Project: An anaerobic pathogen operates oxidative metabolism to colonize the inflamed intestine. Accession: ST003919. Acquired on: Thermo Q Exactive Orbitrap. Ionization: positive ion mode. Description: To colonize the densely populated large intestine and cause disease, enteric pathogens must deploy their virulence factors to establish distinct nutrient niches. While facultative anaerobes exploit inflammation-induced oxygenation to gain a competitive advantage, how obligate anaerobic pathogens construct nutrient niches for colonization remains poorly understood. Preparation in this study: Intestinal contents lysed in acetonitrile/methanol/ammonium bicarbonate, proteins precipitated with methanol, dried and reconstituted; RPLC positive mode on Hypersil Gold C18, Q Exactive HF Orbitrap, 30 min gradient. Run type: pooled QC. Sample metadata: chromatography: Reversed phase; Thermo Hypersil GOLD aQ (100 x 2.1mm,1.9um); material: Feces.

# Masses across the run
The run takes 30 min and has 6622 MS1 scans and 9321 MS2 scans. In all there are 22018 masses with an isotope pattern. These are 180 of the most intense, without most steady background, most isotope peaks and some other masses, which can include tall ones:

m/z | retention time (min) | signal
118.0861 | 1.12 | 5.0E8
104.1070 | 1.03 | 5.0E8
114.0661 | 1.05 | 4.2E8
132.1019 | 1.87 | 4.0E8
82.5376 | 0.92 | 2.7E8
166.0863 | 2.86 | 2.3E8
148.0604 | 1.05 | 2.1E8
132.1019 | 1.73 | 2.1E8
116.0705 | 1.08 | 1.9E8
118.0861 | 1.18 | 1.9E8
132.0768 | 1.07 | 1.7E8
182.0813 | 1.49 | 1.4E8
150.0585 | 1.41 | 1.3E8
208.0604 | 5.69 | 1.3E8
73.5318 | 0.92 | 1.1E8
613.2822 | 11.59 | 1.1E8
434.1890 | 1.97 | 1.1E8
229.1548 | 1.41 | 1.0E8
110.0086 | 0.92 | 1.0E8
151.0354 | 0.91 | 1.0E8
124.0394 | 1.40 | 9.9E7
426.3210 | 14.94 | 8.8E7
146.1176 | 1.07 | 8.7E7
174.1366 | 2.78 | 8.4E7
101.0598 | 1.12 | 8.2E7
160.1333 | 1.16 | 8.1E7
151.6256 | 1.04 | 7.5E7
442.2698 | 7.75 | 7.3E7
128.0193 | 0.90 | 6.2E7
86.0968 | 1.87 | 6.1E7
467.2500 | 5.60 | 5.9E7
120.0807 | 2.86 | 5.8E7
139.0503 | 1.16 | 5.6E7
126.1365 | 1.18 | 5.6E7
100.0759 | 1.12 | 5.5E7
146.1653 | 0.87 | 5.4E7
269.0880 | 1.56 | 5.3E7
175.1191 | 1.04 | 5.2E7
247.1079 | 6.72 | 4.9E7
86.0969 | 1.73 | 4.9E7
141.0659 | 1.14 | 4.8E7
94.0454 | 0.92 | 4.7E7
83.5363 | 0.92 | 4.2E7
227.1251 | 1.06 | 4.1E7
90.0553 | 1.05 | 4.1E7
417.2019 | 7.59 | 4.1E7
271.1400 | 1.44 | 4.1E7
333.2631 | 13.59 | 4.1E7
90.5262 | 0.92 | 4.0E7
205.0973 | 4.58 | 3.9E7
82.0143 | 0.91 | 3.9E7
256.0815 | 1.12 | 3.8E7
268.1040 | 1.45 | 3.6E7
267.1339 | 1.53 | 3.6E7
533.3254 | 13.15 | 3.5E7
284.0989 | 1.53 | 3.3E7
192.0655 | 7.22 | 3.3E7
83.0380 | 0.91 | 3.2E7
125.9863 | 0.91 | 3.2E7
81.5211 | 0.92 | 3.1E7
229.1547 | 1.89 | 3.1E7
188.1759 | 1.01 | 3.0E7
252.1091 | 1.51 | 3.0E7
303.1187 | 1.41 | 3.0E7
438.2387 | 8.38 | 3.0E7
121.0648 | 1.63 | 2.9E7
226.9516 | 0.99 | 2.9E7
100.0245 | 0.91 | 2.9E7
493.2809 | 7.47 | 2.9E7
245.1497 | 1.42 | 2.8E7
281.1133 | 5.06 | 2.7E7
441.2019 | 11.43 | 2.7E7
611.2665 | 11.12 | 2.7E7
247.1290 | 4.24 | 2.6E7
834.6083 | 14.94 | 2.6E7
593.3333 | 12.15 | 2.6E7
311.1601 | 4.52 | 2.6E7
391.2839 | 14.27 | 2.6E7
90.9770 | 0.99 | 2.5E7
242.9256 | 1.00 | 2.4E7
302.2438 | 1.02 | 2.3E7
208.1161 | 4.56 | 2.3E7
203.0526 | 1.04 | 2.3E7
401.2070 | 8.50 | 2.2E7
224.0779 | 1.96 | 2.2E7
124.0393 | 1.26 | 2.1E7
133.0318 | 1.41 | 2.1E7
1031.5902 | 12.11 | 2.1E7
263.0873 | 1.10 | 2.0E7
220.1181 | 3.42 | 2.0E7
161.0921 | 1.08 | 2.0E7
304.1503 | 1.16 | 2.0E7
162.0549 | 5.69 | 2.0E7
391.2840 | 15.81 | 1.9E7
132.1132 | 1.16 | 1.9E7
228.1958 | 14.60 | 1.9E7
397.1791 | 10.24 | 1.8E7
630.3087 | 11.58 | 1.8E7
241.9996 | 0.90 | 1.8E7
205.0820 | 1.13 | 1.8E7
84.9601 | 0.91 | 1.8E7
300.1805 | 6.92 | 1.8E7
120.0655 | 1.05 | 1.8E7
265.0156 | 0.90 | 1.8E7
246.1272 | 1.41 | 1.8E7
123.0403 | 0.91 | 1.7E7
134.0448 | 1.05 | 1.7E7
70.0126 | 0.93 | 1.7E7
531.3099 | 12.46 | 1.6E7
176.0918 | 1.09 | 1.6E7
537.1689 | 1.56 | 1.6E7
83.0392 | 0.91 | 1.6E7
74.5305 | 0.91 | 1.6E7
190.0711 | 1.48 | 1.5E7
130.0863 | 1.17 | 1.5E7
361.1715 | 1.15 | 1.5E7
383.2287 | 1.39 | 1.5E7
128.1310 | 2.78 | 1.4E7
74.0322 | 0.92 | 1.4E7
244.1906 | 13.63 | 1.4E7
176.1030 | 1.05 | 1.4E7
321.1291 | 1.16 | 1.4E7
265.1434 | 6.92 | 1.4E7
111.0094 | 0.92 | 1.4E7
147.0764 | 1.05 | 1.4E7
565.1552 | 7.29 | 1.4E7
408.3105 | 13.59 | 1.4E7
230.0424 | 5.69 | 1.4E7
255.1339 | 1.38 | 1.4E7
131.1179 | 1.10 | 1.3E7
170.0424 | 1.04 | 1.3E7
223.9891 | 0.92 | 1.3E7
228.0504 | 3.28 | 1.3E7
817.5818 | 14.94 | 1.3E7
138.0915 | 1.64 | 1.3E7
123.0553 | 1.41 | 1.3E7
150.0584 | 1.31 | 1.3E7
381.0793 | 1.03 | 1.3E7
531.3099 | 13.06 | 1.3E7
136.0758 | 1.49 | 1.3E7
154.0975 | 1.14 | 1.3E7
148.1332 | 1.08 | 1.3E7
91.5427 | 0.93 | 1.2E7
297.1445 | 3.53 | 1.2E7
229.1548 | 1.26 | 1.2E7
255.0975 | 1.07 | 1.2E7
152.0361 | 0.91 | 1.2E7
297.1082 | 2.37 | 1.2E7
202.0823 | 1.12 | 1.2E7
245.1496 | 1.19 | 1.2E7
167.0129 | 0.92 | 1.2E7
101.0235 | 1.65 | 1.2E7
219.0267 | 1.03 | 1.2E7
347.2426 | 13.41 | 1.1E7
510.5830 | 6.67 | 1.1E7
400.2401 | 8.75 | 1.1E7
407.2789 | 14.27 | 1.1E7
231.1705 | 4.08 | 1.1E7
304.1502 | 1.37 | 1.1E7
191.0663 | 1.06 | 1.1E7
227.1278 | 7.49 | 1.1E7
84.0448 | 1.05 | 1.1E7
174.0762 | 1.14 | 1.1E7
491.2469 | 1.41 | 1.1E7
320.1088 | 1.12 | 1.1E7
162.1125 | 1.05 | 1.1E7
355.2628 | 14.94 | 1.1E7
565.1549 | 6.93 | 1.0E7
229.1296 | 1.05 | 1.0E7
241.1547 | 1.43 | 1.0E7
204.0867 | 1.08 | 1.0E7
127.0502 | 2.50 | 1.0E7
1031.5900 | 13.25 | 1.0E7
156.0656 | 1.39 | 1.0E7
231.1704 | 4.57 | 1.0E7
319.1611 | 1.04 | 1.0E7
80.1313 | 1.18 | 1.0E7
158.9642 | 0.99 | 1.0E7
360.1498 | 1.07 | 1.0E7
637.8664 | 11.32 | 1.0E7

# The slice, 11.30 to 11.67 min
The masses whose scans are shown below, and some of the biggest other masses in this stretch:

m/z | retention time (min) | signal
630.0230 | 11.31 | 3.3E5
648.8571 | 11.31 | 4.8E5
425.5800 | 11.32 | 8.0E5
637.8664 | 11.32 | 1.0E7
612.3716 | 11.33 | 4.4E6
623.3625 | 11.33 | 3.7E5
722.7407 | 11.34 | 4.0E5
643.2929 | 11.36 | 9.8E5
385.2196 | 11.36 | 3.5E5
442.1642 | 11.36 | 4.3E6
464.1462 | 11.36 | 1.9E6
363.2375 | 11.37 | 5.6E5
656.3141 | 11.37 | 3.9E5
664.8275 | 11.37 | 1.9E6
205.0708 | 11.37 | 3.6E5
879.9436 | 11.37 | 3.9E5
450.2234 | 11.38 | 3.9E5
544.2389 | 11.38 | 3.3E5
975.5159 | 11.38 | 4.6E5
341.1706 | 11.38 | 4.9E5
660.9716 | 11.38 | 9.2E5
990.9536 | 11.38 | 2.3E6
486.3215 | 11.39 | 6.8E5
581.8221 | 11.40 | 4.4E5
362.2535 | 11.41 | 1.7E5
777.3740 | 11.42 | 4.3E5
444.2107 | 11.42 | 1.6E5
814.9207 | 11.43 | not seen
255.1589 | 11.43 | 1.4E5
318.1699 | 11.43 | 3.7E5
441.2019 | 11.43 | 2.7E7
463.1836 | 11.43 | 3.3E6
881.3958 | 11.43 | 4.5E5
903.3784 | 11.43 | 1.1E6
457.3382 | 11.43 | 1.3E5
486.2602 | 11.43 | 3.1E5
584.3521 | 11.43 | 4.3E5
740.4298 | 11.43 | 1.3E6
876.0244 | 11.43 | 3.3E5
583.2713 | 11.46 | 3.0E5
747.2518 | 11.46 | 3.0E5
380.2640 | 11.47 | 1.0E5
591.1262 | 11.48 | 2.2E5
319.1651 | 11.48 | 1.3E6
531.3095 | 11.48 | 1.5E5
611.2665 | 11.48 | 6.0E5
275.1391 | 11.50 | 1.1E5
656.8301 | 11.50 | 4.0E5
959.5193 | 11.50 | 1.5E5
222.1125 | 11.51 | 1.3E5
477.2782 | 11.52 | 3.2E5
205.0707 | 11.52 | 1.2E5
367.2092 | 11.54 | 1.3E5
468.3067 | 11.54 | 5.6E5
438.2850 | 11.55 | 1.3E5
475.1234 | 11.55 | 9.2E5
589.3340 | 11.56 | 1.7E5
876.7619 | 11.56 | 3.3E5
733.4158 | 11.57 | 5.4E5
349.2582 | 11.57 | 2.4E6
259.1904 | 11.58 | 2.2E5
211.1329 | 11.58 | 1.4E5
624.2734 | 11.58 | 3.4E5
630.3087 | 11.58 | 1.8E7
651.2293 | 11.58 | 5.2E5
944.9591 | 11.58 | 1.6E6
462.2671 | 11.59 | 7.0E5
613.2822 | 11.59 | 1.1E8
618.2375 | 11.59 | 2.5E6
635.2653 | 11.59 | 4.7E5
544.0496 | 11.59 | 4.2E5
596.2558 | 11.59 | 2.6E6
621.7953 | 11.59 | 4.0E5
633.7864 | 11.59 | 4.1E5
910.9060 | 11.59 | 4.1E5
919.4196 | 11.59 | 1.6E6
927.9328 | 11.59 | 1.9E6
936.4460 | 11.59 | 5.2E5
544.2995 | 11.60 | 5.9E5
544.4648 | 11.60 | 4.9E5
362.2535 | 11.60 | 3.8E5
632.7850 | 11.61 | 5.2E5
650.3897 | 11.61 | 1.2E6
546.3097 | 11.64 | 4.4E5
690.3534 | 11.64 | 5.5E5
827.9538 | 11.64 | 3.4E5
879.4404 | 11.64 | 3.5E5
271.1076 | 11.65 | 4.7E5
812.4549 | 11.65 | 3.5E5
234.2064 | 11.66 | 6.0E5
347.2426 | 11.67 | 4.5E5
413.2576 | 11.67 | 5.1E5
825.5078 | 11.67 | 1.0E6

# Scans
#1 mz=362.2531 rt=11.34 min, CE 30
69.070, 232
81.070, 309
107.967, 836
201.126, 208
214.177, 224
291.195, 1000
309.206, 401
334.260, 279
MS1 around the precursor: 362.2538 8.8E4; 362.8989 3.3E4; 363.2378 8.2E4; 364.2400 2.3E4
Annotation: C18H36NO6+; most likely C18H32O6 as [M+NH4]+. No structure assigned. A better scan would help confirm this. (p = 0.90).
Peak formulas, by exact mass:
309.206 C18H29O4+ loss of 2 H2O + NH3
291.195 C18H27O3+
81.070 C6H9+
69.070 C5H9+
Ranked candidates for C18H32O6 [M+NH4]+:
delta14-9-PhytoF, CCC(O)C=CC(O)C1CC(O)C(CCCCCCCC(=O)O)O1 (6%)
delta14-10-PhytoF, CCC(O)C=CC1OC(C(O)CCCCCCCC(=O)O)CC1O (5%)
not listed (89%)

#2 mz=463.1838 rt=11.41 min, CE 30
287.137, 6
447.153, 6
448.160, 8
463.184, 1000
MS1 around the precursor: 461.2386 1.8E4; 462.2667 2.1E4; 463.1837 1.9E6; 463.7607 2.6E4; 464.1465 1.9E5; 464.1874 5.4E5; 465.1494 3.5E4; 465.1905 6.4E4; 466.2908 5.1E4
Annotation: Likely Diferuloyl putrescine, COc1cc(C=CC(=O)NCCCCNC(=O)C=Cc2ccc(O)c(OC)c2)ccc1O (C24H28N2O6, [M+Na]+). Another ion of the same compound would help confirm this. (p = 0.89).
Peak formulas, by exact mass:
463.184 C24H28N2NaO6+ precursor
448.160 C23H25N2NaO6+•
447.153 C23H24N2NaO6+ loss of CH4
287.137 C14H20N2NaO3+

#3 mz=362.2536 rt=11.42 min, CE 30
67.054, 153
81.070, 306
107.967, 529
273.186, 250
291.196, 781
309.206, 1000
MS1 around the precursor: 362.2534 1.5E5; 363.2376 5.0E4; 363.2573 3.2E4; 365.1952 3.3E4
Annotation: C18H36NO6+; most likely C18H32O6 as [M+NH4]+. No structure assigned. (p = 0.96).
Peak formulas, by exact mass:
309.206 C18H29O4+ loss of 2 H2O + NH3
291.196 C18H27O3+
273.186 C18H25O2+
81.070 C6H9+
67.054 C5H7+
Ranked candidates for C18H32O6 [M+NH4]+:
delta14-9-PhytoF, CCC(O)C=CC(O)C1CC(O)C(CCCCCCCC(=O)O)O1 (6%)
delta14-10-PhytoF, CCC(O)C=CC1OC(C(O)CCCCCCCC(=O)O)CC1O (5%)
not listed (89%)

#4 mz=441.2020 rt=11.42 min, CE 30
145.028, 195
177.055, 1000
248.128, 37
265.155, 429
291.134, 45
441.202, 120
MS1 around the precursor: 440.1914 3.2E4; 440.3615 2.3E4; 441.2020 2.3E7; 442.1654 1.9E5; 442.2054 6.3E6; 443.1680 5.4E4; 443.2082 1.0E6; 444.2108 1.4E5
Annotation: Appears at about the same time as scan 2, and the two masses fit one molecule, C24H28N2O6, as [M+Na]+ there and [M+H]+ here. C24H28N2O6, [M+H]+: Diferuloyl putrescine or an isomer (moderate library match). COc1cc(C=CC(=O)NCCCCNC(=O)C=Cc2ccc(O)c(OC)c2)ccc1O.
Peak formulas, by exact mass:
441.202 C24H29N2O6+ precursor
291.134 C15H19N2O4+
265.155 C14H21N2O3+
248.128 C14H18NO3+
177.055 C10H9O3+
145.028 C9H5O2+

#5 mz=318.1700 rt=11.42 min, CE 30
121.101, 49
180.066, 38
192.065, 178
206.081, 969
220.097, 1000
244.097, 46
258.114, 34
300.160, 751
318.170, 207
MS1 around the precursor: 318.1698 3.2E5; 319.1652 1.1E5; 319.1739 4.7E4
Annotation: Composition C18H24NO4+; not identified further. (p = 0.99).
Peak formulas, by exact mass:
318.170 C18H24NO4+ precursor
300.160 C18H22NO3+ loss of H2O
244.097 C14H14NO3+ loss of C4H10O
220.097 C12H14NO3+ loss of C6H10O
206.081 C11H12NO3+
192.065 C10H10NO3+
121.101 C9H13+

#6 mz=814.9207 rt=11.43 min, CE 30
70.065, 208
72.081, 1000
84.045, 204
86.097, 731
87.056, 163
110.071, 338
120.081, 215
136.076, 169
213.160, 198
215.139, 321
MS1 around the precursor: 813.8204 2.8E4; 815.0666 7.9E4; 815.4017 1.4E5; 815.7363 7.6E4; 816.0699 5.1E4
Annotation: Fragments with one fitting formula: 136.076 C8H10NO+, 120.081 C8H10N+, 110.071 C5H8N3+, 87.056 C3H7N2O+, 86.097 C5H12N+, 72.081 C4H10N+, 70.065 C4H8N+. Often a marker: 136.076 (tyrosine immonium), 120.081 (phenylalanine immonium), 110.071 (histidine immonium); isomers are possible. No formula scored well. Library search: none.

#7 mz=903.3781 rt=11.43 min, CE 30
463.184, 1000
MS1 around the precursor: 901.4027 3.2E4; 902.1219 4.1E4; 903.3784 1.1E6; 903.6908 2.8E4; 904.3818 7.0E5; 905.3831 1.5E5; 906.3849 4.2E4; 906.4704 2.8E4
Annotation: Appears at about the same time as scan 2, and together they fit one molecule, C24H28N2O6, as [M+Na]+ there and [2M+Na]+ here. That would make the ion C48H56N4NaO12+.

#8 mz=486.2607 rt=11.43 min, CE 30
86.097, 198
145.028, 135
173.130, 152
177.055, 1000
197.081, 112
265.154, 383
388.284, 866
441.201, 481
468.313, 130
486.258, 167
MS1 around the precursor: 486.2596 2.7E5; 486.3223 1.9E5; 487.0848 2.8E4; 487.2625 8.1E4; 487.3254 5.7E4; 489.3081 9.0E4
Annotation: Neutral losses: H3PO4 to 388.284. Fragments with one fitting formula: 86.097 C5H12N+. Often a marker: 86.097 (leucine or isoleucine immonium); isomers are possible. No formula scored well. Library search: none.

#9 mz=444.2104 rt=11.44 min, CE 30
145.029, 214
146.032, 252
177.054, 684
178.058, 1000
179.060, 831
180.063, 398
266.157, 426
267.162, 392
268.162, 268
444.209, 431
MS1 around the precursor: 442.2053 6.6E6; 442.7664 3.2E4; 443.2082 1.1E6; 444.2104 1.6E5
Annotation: No formula scored well. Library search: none.

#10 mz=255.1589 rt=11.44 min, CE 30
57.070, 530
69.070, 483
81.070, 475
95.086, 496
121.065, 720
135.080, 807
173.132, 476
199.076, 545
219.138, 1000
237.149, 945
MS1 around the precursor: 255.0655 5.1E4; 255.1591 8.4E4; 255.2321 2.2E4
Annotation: Composition C14H23O4+; not identified further. (p = 0.99).
Peak formulas, by exact mass:
237.149 C14H21O3+ loss of H2O
219.138 C14H19O2+ loss of 2 H2O
173.132 C13H17+
135.080 C9H11O+
121.065 C8H9O+
95.086 C7H11+
81.070 C6H9+
69.070 C5H9+
57.070 C4H9+

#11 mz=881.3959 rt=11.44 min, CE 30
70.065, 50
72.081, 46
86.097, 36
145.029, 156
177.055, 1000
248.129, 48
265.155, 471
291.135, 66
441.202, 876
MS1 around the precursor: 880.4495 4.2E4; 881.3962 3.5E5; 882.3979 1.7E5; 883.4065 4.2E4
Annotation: Appears at about the same time as scan 2, and together they fit one molecule, C24H28N2O6, as [M+Na]+ there and [2M+H]+ here. So this ion is probably C48H57N4O12+.
Peak formulas, by exact mass:
441.202 C24H29N2O6+
265.155 C14H21N2O3+
248.129 C14H18NO3+
177.055 C10H9O3+
145.029 C9H5O2+
72.081 C4H10N+
70.065 C4H8N+

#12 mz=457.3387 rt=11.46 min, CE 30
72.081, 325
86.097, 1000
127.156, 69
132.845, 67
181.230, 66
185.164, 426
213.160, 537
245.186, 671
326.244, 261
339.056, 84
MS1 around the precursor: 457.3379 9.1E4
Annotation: C23H45N4O5+; most likely C23H44N4O5 as [M+H]+. No structure assigned. (p = 0.96).
Peak formulas, by exact mass:
326.244 C17H32N3O3+
245.186 C12H25N2O3+
213.160 C11H21N2O2+
185.164 C10H21N2O+
86.097 C5H12N+
72.081 C4H10N+

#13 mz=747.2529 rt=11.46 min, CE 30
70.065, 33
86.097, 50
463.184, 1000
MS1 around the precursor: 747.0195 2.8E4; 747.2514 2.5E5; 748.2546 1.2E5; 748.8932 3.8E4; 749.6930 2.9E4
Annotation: Tentative formulas, best first: C40H40N2NaO11+ 0.18. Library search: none.

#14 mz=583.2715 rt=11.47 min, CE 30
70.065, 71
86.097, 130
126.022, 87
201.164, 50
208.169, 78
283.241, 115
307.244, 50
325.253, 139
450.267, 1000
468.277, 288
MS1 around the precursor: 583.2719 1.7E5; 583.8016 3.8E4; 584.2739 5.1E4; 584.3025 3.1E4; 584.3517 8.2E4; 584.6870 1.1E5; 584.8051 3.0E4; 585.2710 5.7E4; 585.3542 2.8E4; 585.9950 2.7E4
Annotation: Fragments with one fitting formula: 86.097 C5H12N+, 70.065 C4H8N+. No formula scored well. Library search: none.

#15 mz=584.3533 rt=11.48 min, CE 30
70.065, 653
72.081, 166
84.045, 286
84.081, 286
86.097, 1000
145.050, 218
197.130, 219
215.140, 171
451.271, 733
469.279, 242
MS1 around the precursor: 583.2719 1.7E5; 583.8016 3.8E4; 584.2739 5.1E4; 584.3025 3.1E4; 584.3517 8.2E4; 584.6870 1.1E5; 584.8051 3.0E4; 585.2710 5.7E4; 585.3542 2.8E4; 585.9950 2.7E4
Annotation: Fragments with one fitting formula: 145.050 C6H9O4+, 86.097 C5H12N+, 84.081 C5H10N+, 84.045 C4H6NO+, 72.081 C4H10N+, 70.065 C4H8N+. Often a marker: 86.097 (leucine or isoleucine immonium), 84.081 (lysine or pipecolate immonium), 84.045 (glutamate or glutamine fragment); isomers are possible. Tentative formulas, best first: C29H50N3O9+ 0.25. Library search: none. The spectrum may be mixed.

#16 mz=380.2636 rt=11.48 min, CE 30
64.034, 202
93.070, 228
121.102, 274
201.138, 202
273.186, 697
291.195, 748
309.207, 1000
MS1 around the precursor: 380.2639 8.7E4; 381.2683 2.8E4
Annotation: Fragments with one fitting formula: 121.102 C9H13+, 93.070 C7H9+. No formula scored well. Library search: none.

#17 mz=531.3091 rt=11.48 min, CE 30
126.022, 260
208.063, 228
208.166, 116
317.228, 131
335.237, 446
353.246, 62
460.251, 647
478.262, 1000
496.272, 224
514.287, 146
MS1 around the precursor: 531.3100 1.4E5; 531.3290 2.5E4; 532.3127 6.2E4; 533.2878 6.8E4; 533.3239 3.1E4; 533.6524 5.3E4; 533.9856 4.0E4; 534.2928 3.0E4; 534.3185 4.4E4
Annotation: C26H47N2O7S+; most likely C26H43NO7S as [M+NH4]+. No structure assigned. (p = 0.96). Class: Steroids and steroid derivatives.
Peak formulas, by exact mass:
496.272 C26H42NO6S+ loss of H2O + NH3
478.262 C26H40NO5S+ loss of 2 H2O + NH3
460.251 C26H38NO4S+
353.246 C16H37N2O4S+
126.022 C2H8NO3S+

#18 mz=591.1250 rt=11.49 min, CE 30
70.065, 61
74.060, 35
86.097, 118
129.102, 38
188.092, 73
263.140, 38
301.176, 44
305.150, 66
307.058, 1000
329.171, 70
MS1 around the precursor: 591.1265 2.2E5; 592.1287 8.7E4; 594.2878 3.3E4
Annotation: Fragments with one fitting formula: 86.097 C5H12N+, 70.065 C4H8N+. No formula scored well. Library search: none.

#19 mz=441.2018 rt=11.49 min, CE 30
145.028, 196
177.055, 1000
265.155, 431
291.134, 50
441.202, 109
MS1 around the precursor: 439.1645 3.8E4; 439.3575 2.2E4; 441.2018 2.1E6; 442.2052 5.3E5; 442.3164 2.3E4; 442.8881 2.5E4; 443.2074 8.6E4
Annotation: Appears at about the same time as scan 2, and together they fit one molecule, C24H28N2O6, as [M+Na]+ there and [M+H]+ here. Formula C24H28N2O6, ion [M+H]+. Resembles Diferuloyl putrescine (COc1cc(C=CC(=O)NCCCCNC(=O)C=Cc2ccc(O)c(OC)c2)ccc1O) but not peak for peak; possibly an isomer.
Peak formulas, by exact mass:
441.202 C24H29N2O6+ precursor
291.134 C15H19N2O4+
265.155 C14H21N2O3+
177.055 C10H9O3+
145.028 C9H5O2+

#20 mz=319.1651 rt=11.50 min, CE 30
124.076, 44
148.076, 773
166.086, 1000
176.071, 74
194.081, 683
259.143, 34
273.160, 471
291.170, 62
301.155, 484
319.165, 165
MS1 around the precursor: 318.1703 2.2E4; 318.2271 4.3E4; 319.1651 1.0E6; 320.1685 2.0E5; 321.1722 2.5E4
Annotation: C17H23N2O4+; most likely C17H22N2O4 as [M+H]+. No structure assigned. (p = 0.96).
Peak formulas, by exact mass:
319.165 C17H23N2O4+ precursor
301.155 C17H21N2O3+ loss of H2O
291.170 C16H23N2O3+ loss of CO
273.160 C16H21N2O2+ loss of CH2O2
194.081 C10H12NO3+
176.071 C10H10NO2+
166.086 C9H12NO2+
148.076 C9H10NO+
124.076 C7H10NO+

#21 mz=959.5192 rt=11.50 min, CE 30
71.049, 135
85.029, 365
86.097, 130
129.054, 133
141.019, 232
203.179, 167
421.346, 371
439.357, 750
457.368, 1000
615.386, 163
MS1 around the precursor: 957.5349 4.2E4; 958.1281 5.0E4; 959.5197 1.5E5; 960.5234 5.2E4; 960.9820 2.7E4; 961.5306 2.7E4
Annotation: Fragments with one fitting formula: 141.019 C6H5O4+, 129.054 C6H9O3+, 86.097 C5H12N+, 85.029 C4H5O2+, 71.049 C4H7O+. No formula scored well. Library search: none.

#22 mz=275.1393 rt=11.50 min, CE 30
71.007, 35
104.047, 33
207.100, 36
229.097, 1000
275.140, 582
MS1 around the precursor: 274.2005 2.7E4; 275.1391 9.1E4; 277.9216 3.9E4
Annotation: Tentative composition C15H19N2O3+. (p = 0.62).
Peak formulas, by exact mass:
275.140 C15H19N2O3+ precursor
229.097 C13H13N2O2+ loss of C2H6O

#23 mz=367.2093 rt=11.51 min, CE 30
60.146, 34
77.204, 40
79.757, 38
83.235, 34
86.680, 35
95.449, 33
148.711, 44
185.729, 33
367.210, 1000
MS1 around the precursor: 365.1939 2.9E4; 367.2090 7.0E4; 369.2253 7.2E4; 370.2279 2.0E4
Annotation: Tentative composition C18H32NaO6+. A better scan would help confirm this.

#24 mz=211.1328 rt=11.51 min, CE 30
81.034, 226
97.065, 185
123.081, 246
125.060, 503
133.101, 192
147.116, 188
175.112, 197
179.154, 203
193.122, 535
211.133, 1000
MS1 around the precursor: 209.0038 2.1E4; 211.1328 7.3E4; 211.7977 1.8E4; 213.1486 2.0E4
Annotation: Composition C12H19O3+; not identified further. (p = 1.00).
Peak formulas, by exact mass:
211.133 C12H19O3+ precursor
193.122 C12H17O2+ loss of H2O
175.112 C12H15O+ loss of 2 H2O
147.116 C11H15+ loss of CH2O2 + H2O
133.101 C10H13+ loss of C2H6O3
125.060 C7H9O2+ loss of C5H10O
123.081 C8H11O+ loss of C4H8O2
97.065 C6H9O+
81.034 C5H5O+

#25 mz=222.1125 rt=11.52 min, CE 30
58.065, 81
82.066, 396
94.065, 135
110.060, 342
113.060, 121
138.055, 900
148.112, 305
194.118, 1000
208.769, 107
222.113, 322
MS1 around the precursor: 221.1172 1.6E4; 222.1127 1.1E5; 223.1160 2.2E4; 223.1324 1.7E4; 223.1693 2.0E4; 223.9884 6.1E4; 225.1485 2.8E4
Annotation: C12H16NO3+; most likely C12H15NO3 as [M+H]+. No structure assigned. (p = 0.79).
Peak formulas, by exact mass:
222.113 C12H16NO3+ precursor
194.118 C11H16NO2+ loss of CO
148.112 C10H14N+ loss of C2H2O3
138.055 C7H8NO2+ loss of C5H8O
113.060 C6H9O2+
110.060 C6H8NO+
94.065 C6H8N+
82.066 C5H8N+
58.065 C3H8N+
Ranked candidates for C12H15NO3 [M+H]+:
CCC(C)C1C(=O)OCc2ccc(C=O)n21 (42%)
Cc1ccc(C=O)n1C1C(=O)OC(C)C1C (in silico) (3%)
not listed (55%)

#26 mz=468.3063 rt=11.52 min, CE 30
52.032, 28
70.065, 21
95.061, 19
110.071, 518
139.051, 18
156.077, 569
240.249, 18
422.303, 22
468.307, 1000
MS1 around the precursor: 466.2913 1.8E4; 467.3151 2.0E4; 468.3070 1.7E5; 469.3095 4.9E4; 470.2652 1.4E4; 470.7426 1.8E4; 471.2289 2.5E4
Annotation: C24H42N3O6+; most likely C24H41N3O6 as [M+H]+. No structure assigned. (p = 0.95). Class: Carboxylic acids and derivatives.
Peak formulas, by exact mass:
468.307 C24H42N3O6+ precursor
156.077 C6H10N3O2+
110.071 C5H8N3+

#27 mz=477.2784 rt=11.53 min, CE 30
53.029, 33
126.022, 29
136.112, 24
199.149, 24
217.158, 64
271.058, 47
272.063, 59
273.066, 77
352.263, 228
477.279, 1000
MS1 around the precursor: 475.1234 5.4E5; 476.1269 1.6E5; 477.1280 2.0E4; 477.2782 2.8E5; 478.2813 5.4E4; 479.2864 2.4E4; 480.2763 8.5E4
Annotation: Fragments with one fitting formula: 136.112 C9H14N+. No formula scored well. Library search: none.

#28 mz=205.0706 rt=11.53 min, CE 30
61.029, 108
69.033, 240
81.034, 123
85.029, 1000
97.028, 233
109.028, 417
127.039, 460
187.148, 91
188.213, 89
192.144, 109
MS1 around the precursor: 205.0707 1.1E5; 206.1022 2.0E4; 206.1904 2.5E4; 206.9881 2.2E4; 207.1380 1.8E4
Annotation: Composition C8H13O6+; not identified further. (p = 1.00).
Peak formulas, by exact mass:
127.039 C6H7O3+ loss of C2H6O3
109.028 C6H5O2+
97.028 C5H5O2+
85.029 C4H5O2+
81.034 C5H5O+
69.033 C4H5O+
61.029 C2H5O2+

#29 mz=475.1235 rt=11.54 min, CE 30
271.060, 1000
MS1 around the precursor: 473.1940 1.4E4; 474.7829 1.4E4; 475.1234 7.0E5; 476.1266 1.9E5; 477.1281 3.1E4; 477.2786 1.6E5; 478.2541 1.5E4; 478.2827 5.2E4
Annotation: Tentatively Apigenin 7-O-(6''-O-acetylglucoside), CC(=O)OCC1OC(Oc2cc(O)c3c(=O)cc(-c4ccc(O)cc4)oc3c2)C(O)C(O)C1O or a related isomer (C23H22O11, [M+H]+). A better scan would help confirm this. (p = 0.56).
Peak formulas, by exact mass:
271.060 C15H11O5+

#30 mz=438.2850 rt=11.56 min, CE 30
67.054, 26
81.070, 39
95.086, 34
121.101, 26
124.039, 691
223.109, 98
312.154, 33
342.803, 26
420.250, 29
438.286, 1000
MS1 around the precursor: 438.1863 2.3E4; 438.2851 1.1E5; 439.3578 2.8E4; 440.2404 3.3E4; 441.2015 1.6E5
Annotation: Tentative composition C24H40NO6+. Another ion of the same compound would help confirm this. (p = 0.84).
Peak formulas, by exact mass:
438.286 C24H40NO6+ precursor
124.039 C6H6NO2+
95.086 C7H11+
81.070 C6H9+

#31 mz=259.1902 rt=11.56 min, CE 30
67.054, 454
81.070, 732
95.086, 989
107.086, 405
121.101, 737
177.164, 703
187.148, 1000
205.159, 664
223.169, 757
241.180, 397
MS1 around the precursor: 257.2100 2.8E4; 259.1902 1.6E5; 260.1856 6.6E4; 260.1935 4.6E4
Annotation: C14H27O4+; most likely C14H26O4 as [M+H]+. No structure assigned. (p = 0.87).
Peak formulas, by exact mass:
241.180 C14H25O3+ loss of H2O
223.169 C14H23O2+ loss of 2 H2O
205.159 C14H21O+ loss of 3 H2O
187.148 C14H19+
177.164 C13H21+
121.101 C9H13+
107.086 C8H11+
95.086 C7H11+
81.070 C6H9+
67.054 C5H7+

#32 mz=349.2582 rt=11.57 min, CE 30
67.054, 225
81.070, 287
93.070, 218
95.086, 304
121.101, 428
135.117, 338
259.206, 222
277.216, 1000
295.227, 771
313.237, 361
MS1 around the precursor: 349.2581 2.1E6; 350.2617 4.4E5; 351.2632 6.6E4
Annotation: C18H37O6+; most likely C18H36O6 as [M+H]+. No structure assigned. (p = 0.99).
Peak formulas, by exact mass:
313.237 C18H33O4+ loss of 2 H2O
295.227 C18H31O3+ loss of 3 H2O
277.216 C18H29O2+
259.206 C18H27O+
135.117 C10H15+
121.101 C9H13+
95.086 C7H11+
93.070 C7H9+
81.070 C6H9+
67.054 C5H7+

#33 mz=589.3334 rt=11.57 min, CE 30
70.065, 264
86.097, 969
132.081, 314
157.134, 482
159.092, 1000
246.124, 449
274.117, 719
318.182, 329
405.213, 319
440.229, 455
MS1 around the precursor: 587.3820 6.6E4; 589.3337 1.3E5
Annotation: C29H45N6O7+; most likely C29H44N6O7 as [M+H]+. No structure assigned. (p = 0.97).
Peak formulas, by exact mass:
440.229 C23H30N5O4+
405.213 C20H29N4O5+
318.182 C17H24N3O3+
246.124 C13H16N3O2+
159.092 C10H11N2+
157.134 C8H17N2O+
132.081 C9H10N+
86.097 C5H12N+
70.065 C4H8N+

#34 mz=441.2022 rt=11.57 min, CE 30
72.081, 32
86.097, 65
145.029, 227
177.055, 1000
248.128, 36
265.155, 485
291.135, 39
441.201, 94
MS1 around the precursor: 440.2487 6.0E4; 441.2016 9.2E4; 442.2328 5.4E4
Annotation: Comes out with scan 2, and the two masses fit one molecule, C24H28N2O6, as [M+Na]+ there and [M+H]+ here. [M+H]+ of C24H28N2O6. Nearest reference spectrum Diferuloyl putrescine, COc1cc(C=CC(=O)NCCCCNC(=O)C=Cc2ccc(O)c(OC)c2)ccc1O; the fit is partial, so an isomer is as likely.
Peak formulas, by exact mass:
441.201 C24H29N2O6+ precursor
291.135 C15H19N2O4+
265.155 C14H21N2O3+
248.128 C14H18NO3+
177.055 C10H9O3+
145.029 C9H5O2+

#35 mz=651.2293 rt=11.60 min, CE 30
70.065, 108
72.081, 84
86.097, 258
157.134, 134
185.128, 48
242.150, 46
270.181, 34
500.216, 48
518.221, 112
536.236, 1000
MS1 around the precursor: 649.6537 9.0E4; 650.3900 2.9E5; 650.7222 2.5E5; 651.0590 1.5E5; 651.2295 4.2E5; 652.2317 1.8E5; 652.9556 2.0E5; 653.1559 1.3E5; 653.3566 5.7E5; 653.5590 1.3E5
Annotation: Fragments with one fitting formula: 157.134 C8H17N2O+, 86.097 C5H12N+, 72.081 C4H10N+, 70.065 C4H8N+. Often a marker: 86.097 (leucine or isoleucine immonium); isomers are possible. No formula scored well. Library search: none.

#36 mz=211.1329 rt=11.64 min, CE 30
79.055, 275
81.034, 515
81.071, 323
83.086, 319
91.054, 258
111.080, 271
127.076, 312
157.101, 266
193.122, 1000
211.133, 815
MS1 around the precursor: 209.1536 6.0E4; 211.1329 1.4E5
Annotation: Composition C12H19O3+; not identified further. (p = 1.00).
Peak formulas, by exact mass:
211.133 C12H19O3+ precursor
193.122 C12H17O2+ loss of H2O
157.101 C12H13+ loss of 3 H2O
127.076 C7H11O2+ loss of C5H8O
111.080 C7H11O+
91.054 C7H7+
83.086 C6H11+
81.071 C6H9+
81.034 C5H5O+
79.055 C6H7+

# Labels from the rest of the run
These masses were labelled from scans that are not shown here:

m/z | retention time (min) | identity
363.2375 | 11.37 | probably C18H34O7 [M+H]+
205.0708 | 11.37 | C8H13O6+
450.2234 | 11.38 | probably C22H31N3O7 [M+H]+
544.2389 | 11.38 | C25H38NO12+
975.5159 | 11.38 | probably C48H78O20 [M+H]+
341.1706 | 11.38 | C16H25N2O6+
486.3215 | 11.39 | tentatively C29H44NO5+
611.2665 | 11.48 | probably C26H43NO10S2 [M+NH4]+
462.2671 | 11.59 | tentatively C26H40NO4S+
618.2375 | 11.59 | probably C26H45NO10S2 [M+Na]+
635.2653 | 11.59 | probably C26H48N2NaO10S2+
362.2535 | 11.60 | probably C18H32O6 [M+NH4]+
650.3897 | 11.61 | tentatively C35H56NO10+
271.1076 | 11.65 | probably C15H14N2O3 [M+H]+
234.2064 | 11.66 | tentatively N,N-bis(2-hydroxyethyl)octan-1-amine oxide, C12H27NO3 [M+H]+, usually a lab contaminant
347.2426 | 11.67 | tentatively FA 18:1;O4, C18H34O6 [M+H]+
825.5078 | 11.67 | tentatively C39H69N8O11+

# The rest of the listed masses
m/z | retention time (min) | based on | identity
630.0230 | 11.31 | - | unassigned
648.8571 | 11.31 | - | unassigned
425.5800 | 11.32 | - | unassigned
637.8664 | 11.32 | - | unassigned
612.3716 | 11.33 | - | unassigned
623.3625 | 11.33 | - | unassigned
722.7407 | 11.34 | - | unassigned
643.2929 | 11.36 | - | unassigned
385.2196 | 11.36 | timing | probably [M+Na]+ of the molecule that gives 363.2375 (C18H34O7)
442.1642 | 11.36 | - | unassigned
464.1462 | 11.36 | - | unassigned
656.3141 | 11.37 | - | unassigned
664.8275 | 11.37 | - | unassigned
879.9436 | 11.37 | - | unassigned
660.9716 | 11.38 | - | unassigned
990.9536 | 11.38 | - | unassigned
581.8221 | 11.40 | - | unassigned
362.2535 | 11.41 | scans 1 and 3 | probably C18H32O6 [M+NH4]+
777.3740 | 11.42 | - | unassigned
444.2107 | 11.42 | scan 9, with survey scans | probably an isotope peak of 441.2019
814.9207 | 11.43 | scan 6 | unassigned
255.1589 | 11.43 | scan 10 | C14H23O4+
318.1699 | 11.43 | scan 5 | C18H24NO4+
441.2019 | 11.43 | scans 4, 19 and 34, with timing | probably [M+H]+ of the molecule that gives 463.1836 (likely Diferuloyl putrescine)
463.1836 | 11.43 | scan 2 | likely Diferuloyl putrescine, C24H28N2O6 [M+Na]+
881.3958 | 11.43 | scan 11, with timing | probably [2M+H]+ of the molecule that gives 463.1836 (likely Diferuloyl putrescine)
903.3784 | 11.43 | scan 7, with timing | probably [2M+Na]+ of the molecule that gives 463.1836 (likely Diferuloyl putrescine)
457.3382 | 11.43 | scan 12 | probably C23H44N4O5 [M+H]+
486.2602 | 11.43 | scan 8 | unassigned
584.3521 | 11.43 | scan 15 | unassigned
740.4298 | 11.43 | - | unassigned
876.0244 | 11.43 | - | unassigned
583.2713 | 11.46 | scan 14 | unassigned
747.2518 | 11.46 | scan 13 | unassigned
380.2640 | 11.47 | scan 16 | unassigned
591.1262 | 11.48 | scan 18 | unassigned
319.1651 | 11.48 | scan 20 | probably C17H22N2O4 [M+H]+
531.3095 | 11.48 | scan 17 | probably C26H43NO7S [M+NH4]+
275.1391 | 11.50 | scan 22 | tentatively C15H19N2O3+
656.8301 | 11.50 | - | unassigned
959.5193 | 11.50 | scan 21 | unassigned
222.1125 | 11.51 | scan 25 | probably C12H15NO3 [M+H]+
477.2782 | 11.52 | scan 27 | unassigned
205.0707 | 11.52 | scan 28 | C8H13O6+
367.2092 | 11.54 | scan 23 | tentatively C18H32NaO6+
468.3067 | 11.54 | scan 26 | probably C24H41N3O6 [M+H]+
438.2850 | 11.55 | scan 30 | tentatively C24H40NO6+
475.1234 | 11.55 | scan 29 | tentatively Apigenin 7-O-(6''-O-acetylglucoside) or an isomer, C23H22O11 [M+H]+
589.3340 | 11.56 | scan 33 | probably C29H44N6O7 [M+H]+
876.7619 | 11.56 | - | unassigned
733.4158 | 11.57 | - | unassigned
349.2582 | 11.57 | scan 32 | probably C18H36O6 [M+H]+
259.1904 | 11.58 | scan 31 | probably C14H26O4 [M+H]+
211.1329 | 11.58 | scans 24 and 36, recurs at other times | C12H19O3+ (perhaps background, or a peak's tail)
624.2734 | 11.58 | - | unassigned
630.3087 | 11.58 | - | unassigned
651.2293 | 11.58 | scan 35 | unassigned
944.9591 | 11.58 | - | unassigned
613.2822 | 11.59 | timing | probably [M+NH4]+ of the molecule that gives 618.2375 (C26H45NO10S2)
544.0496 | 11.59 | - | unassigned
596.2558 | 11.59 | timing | probably [M+H]+ of the molecule that gives 618.2375 (C26H45NO10S2)
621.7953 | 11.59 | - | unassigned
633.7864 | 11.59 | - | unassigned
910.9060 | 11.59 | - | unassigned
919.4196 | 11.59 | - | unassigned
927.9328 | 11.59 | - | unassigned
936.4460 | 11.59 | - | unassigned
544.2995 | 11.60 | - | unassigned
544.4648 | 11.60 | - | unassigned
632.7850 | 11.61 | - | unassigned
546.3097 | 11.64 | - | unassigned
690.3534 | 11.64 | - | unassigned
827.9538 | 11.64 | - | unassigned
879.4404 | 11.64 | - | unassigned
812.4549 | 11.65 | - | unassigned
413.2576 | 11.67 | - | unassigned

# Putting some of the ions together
- At 11.37 min, 2 masses probably come from one molecule, C18H34O7: 363.2375 [M+H]+ and 385.2196 [M+Na]+.
- At 11.43 min, 4 masses probably come from one molecule, likely Diferuloyl putrescine (C24H28N2O6): 463.1836 [M+Na]+, 441.2019 [M+H]+, 881.3958 [2M+H]+ and 903.3784 [2M+Na]+.
- At 11.59 min, 3 masses probably come from one molecule, C26H45NO10S2: 618.2375 [M+Na]+, 596.2558 [M+H]+ and 613.2822 [M+NH4]+.